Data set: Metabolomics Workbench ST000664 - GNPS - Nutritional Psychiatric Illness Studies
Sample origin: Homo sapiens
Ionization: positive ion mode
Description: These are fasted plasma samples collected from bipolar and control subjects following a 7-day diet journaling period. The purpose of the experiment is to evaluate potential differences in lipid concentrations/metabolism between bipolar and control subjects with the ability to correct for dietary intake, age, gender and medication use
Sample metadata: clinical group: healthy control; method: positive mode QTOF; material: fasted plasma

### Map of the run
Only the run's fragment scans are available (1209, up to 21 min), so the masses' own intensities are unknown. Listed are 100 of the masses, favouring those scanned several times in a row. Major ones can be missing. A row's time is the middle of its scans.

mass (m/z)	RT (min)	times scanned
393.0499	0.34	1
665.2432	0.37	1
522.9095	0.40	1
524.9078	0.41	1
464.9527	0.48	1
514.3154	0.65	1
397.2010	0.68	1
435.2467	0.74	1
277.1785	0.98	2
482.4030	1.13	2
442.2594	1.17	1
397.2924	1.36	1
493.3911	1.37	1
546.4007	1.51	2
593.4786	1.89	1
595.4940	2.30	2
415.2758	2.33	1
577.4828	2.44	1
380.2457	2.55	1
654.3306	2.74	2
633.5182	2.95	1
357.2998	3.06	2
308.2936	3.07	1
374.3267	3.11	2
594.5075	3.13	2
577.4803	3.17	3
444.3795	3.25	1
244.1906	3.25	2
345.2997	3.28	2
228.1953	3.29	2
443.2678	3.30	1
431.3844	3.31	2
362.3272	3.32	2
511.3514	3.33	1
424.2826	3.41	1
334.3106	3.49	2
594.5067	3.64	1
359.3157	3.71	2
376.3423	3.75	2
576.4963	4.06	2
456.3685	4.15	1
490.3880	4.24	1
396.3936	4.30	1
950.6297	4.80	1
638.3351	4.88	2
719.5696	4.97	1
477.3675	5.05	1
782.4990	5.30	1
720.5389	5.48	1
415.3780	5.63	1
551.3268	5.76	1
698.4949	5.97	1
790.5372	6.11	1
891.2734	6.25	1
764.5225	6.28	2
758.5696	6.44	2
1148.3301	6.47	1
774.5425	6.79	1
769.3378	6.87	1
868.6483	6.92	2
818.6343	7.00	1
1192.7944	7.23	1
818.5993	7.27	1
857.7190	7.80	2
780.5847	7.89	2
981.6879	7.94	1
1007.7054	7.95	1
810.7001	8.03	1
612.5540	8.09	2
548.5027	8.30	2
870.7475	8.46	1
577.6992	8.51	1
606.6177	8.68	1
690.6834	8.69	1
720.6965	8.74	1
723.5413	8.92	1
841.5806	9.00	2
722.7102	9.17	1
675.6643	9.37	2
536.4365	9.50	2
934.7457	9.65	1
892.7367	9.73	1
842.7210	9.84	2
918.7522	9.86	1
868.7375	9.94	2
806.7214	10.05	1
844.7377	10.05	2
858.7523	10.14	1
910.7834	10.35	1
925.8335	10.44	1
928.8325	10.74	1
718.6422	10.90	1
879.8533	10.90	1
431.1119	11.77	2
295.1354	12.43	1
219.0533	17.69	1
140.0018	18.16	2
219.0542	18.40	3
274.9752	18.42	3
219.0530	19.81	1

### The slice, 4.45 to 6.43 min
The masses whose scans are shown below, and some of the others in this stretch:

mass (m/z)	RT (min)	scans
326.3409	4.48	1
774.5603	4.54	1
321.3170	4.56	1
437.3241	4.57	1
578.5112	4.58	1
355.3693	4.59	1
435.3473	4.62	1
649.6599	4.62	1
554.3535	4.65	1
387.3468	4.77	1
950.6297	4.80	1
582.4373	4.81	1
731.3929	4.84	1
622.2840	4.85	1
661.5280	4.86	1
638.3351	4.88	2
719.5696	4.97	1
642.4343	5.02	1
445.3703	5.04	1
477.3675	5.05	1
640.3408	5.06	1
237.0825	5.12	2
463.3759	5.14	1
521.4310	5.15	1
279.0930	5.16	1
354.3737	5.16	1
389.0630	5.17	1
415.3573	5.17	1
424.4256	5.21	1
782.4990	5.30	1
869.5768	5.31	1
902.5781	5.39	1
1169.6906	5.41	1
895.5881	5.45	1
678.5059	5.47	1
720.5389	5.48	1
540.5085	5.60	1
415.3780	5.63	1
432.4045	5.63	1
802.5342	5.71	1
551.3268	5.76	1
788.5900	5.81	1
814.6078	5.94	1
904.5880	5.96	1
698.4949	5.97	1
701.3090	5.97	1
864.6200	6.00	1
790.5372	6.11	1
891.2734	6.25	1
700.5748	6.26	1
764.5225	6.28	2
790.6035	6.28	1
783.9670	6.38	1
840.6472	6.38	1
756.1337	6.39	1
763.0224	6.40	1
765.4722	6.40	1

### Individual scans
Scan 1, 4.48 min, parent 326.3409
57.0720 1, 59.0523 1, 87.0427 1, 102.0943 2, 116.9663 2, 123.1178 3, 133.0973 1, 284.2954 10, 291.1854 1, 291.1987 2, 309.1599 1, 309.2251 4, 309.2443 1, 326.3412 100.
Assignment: Ion C21H44NO+, likely [M+H]+ of C21H43NO; structure open. Likely class: Fatty Acyls.
Peak assignments:
  326.3412: C21H44NO+ (precursor)
  284.2954: C18H38NO+
  123.1178: C9H15+
Structure candidates for C21H43NO [M+H]+, most likely first:
  N-propan-2-yloctadecanamide, CCCCCCCCCCCCCCCCCC(=O)NC(C)C 0.39
  16-methyl-N-propan-2-ylheptadecanamide, CC(C)CCCCCCCCCCCCCCC(=O)NC(C)C 0.06
  something else 0.55

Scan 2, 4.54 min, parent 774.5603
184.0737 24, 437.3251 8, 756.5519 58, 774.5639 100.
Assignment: A weak lead: PS O-36:2, C42H80NO9P, [M+H]+.
Peak assignments:
  774.5639: C42H81NO9P+ (precursor)
  756.5519: C42H79NO8P+
  437.3251: C26H45O5+
  184.0737: C5H15NO4P+

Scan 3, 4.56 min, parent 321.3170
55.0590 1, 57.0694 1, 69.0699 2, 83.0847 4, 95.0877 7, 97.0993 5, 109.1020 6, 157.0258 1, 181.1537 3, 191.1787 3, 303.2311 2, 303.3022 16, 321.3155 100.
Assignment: The ion is C22H41O+. This scan alone may not settle the call.

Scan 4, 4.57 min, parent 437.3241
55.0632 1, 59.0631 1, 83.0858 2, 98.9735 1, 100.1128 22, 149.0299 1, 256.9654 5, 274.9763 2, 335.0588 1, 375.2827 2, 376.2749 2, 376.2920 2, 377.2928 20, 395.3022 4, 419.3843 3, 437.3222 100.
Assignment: The ion is C24H46NaO5+. This ion alone may not settle the call.

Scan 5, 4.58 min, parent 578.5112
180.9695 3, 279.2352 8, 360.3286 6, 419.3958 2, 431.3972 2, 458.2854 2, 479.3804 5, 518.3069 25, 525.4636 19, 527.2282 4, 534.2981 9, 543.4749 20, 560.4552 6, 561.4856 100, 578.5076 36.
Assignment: Ion C36H68NO4+, likely [M+NH4]+ of C36H64O4; structure open. Likely class: Fatty Acyls. This scan alone may not settle the call.
Peak assignments:
  561.4856: C36H65O4+
  543.4749: C36H63O3+
  525.4636: C36H61O2+
  360.3286: C24H42NO+
Structure candidates for C36H64O4 [M+NH4]+, most likely first:
  CCCCCCC1C=CC(CCCCCCCC(=O)O)C(C=CCCCCCCCC(=O)O)C1CCCCCC 0.24
  CCCCCC=CCC1C(CCCCCC)C=CC(CCCCCCCC(=O)O)C1CCCCCCCC(=O)O 0.10
  CCCCCC1C=CC(CCCCCCCCC(=O)O)C(C=CCCCCCCCCC(=O)O)C1CCCCC 0.06
  something else 0.60

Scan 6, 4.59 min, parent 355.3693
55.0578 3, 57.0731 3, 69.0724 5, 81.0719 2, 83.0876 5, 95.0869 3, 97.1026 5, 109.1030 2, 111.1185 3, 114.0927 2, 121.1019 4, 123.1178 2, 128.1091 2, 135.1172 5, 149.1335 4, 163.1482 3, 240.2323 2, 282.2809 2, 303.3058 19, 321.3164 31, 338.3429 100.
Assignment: Ion formula probably C22H47N2O+.
Peak assignments:
  338.3429: C22H44NO+
  149.1335: C11H17+
  135.1172: C10H15+
  121.1019: C9H13+
  97.1026: C7H13+

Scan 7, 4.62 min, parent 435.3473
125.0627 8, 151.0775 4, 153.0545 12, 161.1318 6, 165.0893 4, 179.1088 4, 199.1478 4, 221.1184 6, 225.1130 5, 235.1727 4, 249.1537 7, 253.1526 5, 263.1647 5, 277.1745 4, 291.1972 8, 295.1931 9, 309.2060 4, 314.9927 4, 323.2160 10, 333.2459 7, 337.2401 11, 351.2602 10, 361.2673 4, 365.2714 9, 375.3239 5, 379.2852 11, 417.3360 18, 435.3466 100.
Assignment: Ion formula probably C27H47O4+.
Peak assignments:
  435.3466: C27H47O4+ (precursor)
  417.3360: C27H45O3+
  379.2852: C23H39O4+
  375.3239: C25H43O2+
  365.2714: C22H37O4+
  337.2401: C20H33O4+
  309.2060: C18H29O4+
  295.1931: C17H27O4+
  291.1972: C18H27O3+
  263.1647: C16H23O3+
  225.1130: C12H17O4+
  221.1184: C13H17O3+
  199.1478: C15H19+
  161.1318: C12H17+
  153.0545: C8H9O3+

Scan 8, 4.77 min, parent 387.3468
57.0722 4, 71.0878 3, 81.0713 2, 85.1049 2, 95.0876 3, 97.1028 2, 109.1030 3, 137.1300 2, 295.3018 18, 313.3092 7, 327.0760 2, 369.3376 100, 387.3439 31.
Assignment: A weak lead: MG 20:0, C23H46O4, [M+H]+. This scan alone may not settle the call.
Peak assignments:
  387.3439: C23H47O4+ (precursor)
  369.3376: C23H45O3+
  313.3092: C20H41O2+
  295.3018: C20H39O+

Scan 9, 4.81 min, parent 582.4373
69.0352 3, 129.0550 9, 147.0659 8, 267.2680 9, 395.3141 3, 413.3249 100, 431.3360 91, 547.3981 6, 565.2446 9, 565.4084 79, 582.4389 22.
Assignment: Ion formula probably C33H60NO7+.
Peak assignments:
  582.4389: C33H60NO7+ (precursor)
  565.4084: C33H57O7+
  547.3981: C33H55O6+
  431.3360: C24H47O6+
  413.3249: C24H45O5+
  267.2680: C18H35O+
  147.0659: C6H11O4+
  129.0550: C6H9O3+

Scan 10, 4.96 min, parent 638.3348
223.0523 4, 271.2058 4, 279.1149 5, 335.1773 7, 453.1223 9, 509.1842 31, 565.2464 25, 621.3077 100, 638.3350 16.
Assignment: Ion formula probably C33H54NO7P2+.
Peak assignments:
  638.3350: C33H54NO7P2+ (precursor)
  621.3077: C33H51O7P2+
  565.2464: C29H43O7P2+
  509.1842: C25H35O7P2+
  453.1223: C21H27O7P2+
  279.1149: C15H20O3P+
  223.0523: C11H12O3P+
Structure candidates for C33H50O7P2 [M+NH4]+, most likely first:
  CC(C)(C)c1ccc(OP2OCC3(CO2)COP(=O)(Oc2ccc(C(C)(C)C)cc2C(C)(C)C)OC3)c(C(C)(C)C)c1 0.39
  something else 0.61

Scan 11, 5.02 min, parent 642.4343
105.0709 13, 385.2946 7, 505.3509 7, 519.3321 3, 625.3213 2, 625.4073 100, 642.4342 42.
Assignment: Ion formula probably C38H60NO7+.
Peak assignments:
  642.4342: C38H60NO7+ (precursor)
  625.4073: C38H57O7+
  505.3509: C30H49O6+
  385.2946: C22H41O5+
  105.0709: C8H9+
Structure candidates for C38H56O7 [M+NH4]+, most likely first:
  CCCCCCCCCCCCCCCC(=O)OCC(O)C1OC(c2ccc(C)cc2)OC2COC(c3ccc(C)cc3)OC21 (in silico) 0.10
  something else 0.90

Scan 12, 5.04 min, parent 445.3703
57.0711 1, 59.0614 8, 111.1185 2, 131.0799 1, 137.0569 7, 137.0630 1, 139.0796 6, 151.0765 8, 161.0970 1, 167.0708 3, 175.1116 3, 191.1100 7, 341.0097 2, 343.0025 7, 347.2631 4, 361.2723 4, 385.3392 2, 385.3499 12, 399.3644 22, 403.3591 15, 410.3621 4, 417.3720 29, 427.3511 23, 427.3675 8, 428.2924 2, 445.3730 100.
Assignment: Mass differences fit C2H2O to 403.3591, CH2O2 to 399.3644, C2H4O2 to 385.3499. Small ions: 59.0614 C2H7N2+.

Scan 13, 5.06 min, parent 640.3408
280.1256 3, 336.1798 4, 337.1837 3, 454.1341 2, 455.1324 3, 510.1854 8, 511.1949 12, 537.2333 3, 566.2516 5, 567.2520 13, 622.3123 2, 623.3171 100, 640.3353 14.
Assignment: Mass differences fit NH3 to 623.3171. Ranked ion formulas (unconfirmed): C31H50N3O11+, score 0.15.

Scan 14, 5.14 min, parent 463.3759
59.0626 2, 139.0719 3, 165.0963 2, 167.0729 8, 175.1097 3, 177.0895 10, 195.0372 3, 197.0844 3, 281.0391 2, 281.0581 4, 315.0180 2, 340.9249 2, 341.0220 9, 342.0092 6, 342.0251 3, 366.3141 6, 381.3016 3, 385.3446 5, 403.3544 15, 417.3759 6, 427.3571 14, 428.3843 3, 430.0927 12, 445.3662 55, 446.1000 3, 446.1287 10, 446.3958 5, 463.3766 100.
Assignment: Ion formula probably C29H51O4+.
Peak assignments:
  463.3766: C29H51O4+ (precursor)
  445.3662: C29H49O3+
  427.3571: C29H47O2+
  417.3759: C28H49O2+
  385.3446: C27H45O+
  381.3016: C23H41O4+
Structure candidates for C29H50O4 [M+H]+, most likely first:
  Alpha-Tocospiro A, CC(=O)C1(O)C(C)=C(C)C(=O)C12CCC(C)(CCCC(C)CCCC(C)CCCC(C)C)O2 0.23
  CC1=C2CCC(C)(CCCC(C)CCCC(C)CCCC(C)C)OC23OC3(C)C(C)(O)C1=O 0.04
  something else 0.73

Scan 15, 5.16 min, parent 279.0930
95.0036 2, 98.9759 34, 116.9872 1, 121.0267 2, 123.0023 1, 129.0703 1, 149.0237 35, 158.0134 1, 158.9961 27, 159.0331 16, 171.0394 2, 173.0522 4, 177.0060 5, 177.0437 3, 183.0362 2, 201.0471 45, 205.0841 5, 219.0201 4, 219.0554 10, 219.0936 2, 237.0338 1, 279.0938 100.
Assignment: Triphenylphosphine oxide, O=P(c1ccccc1)(c1ccccc1)c1ccccc1 or a close isomer (C18H15OP, [M+H]+).

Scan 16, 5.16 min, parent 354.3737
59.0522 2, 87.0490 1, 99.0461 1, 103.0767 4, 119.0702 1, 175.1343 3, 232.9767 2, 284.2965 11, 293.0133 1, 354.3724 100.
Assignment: Ion C23H48NO+, likely [M+H]+ of C23H47NO; structure open.

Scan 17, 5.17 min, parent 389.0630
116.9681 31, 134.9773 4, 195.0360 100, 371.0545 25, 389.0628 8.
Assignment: The ion at 195.0360 would be the monomer if this is a proton-bound dimer. Mass differences fit H2O to 371.0545.

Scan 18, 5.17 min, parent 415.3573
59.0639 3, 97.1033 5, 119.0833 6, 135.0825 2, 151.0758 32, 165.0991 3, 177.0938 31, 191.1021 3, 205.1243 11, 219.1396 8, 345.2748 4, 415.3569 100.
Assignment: Ion formula probably C28H47O2+. This scan alone may not settle the call.
Peak assignments:
  415.3569: C28H47O2+ (precursor)
  219.1396: C14H19O2+
  205.1243: C13H17O2+
  151.0758: C9H11O2+
Structure candidates for C28H46O2 [M+H]+, most likely first:
  CC(C)=CCCC(C)CCCC(C)CCCC1(C)CCc2cc(O)c(C)c(C)c2O1 0.11
  CC(C)=CCCC(C)CCCC(C)CCCC1(C)CCc2c(C)c(O)cc(C)c2O1 0.10
  CC(=CCCC(C)CCCC1(C)CCc2c(C)c(O)cc(C)c2O1)CCCC(C)C 0.09
  CC(=CCCC(C)CCCC1(C)CCc2cc(O)c(C)c(C)c2O1)CCCC(C)C 0.09
  CC(=CCCC1(C)CCc2cc(O)c(C)c(C)c2O1)CCCC(C)CCCC(C)C 0.07
  something else 0.54

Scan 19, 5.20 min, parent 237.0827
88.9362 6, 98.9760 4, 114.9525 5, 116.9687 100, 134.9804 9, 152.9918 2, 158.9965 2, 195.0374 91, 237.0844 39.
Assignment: Likely inorganic or metal-containing ion.

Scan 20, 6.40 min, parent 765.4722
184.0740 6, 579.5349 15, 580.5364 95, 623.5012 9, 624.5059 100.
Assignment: Ion formula probably C40H71NaO10P+. This ion alone may not settle the call.
Peak assignments:
  623.5012: C39H68NaO4+
  579.5349: C37H71O4+

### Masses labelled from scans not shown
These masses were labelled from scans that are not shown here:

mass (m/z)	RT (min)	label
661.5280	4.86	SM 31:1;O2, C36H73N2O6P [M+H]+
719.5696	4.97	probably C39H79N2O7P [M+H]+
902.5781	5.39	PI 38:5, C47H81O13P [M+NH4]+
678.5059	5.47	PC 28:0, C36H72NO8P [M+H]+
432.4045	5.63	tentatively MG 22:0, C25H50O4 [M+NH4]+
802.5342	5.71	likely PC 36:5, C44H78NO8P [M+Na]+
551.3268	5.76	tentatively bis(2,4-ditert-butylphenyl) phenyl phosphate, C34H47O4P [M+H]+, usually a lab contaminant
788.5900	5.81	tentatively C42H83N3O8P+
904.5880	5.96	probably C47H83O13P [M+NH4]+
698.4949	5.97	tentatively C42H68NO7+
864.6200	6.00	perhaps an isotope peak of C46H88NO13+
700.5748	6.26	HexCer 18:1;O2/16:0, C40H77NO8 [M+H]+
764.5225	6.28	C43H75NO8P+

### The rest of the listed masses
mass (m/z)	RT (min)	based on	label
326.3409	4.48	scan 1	probably C21H43NO [M+H]+
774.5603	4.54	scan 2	tentatively PS O-36:2, C42H80NO9P [M+H]+
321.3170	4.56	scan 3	probably C22H41O+
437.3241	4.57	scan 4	probably C24H46NaO5+
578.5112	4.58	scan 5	probably C36H64O4 [M+NH4]+
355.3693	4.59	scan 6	tentatively C22H47N2O+
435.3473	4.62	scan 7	tentatively C27H47O4+
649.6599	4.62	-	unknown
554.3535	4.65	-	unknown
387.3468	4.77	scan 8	tentatively MG 20:0, C23H46O4 [M+H]+
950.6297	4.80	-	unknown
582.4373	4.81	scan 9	tentatively C33H60NO7+
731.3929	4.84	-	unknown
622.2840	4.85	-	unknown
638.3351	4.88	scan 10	tentatively C33H54NO7P2+
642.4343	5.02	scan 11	tentatively C38H60NO7+
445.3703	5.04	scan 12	unknown
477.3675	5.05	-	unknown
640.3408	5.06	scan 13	unknown
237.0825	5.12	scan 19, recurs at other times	probably an inorganic or metal-containing ion (perhaps background, or a peak's tail)
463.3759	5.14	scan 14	tentatively C29H51O4+
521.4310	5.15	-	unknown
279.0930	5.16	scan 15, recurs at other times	likely Triphenylphosphine oxide or an isomer, C18H15OP [M+H]+, usually a lab contaminant (perhaps background, or a peak's tail)
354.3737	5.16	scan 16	probably C23H47NO [M+H]+
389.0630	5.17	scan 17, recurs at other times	unknown (perhaps background, or a peak's tail)
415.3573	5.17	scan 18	tentatively C28H47O2+
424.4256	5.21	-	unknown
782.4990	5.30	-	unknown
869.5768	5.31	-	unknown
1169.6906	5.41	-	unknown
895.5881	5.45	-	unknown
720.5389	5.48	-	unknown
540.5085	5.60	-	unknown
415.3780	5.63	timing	probably [M+H]+ of the molecule that gives 432.4045 (tentatively MG 22:0)
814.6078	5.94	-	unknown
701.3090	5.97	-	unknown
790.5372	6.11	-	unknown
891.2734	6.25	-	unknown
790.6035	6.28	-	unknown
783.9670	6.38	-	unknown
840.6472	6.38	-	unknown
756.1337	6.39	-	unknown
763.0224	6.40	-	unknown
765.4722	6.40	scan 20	tentatively C40H71NaO10P+

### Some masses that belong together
- At 5.63 min, 2 masses probably come from one molecule, tentatively MG 22:0 (C25H50O4): 432.4045 [M+NH4]+ and 415.3780 [M+H]+.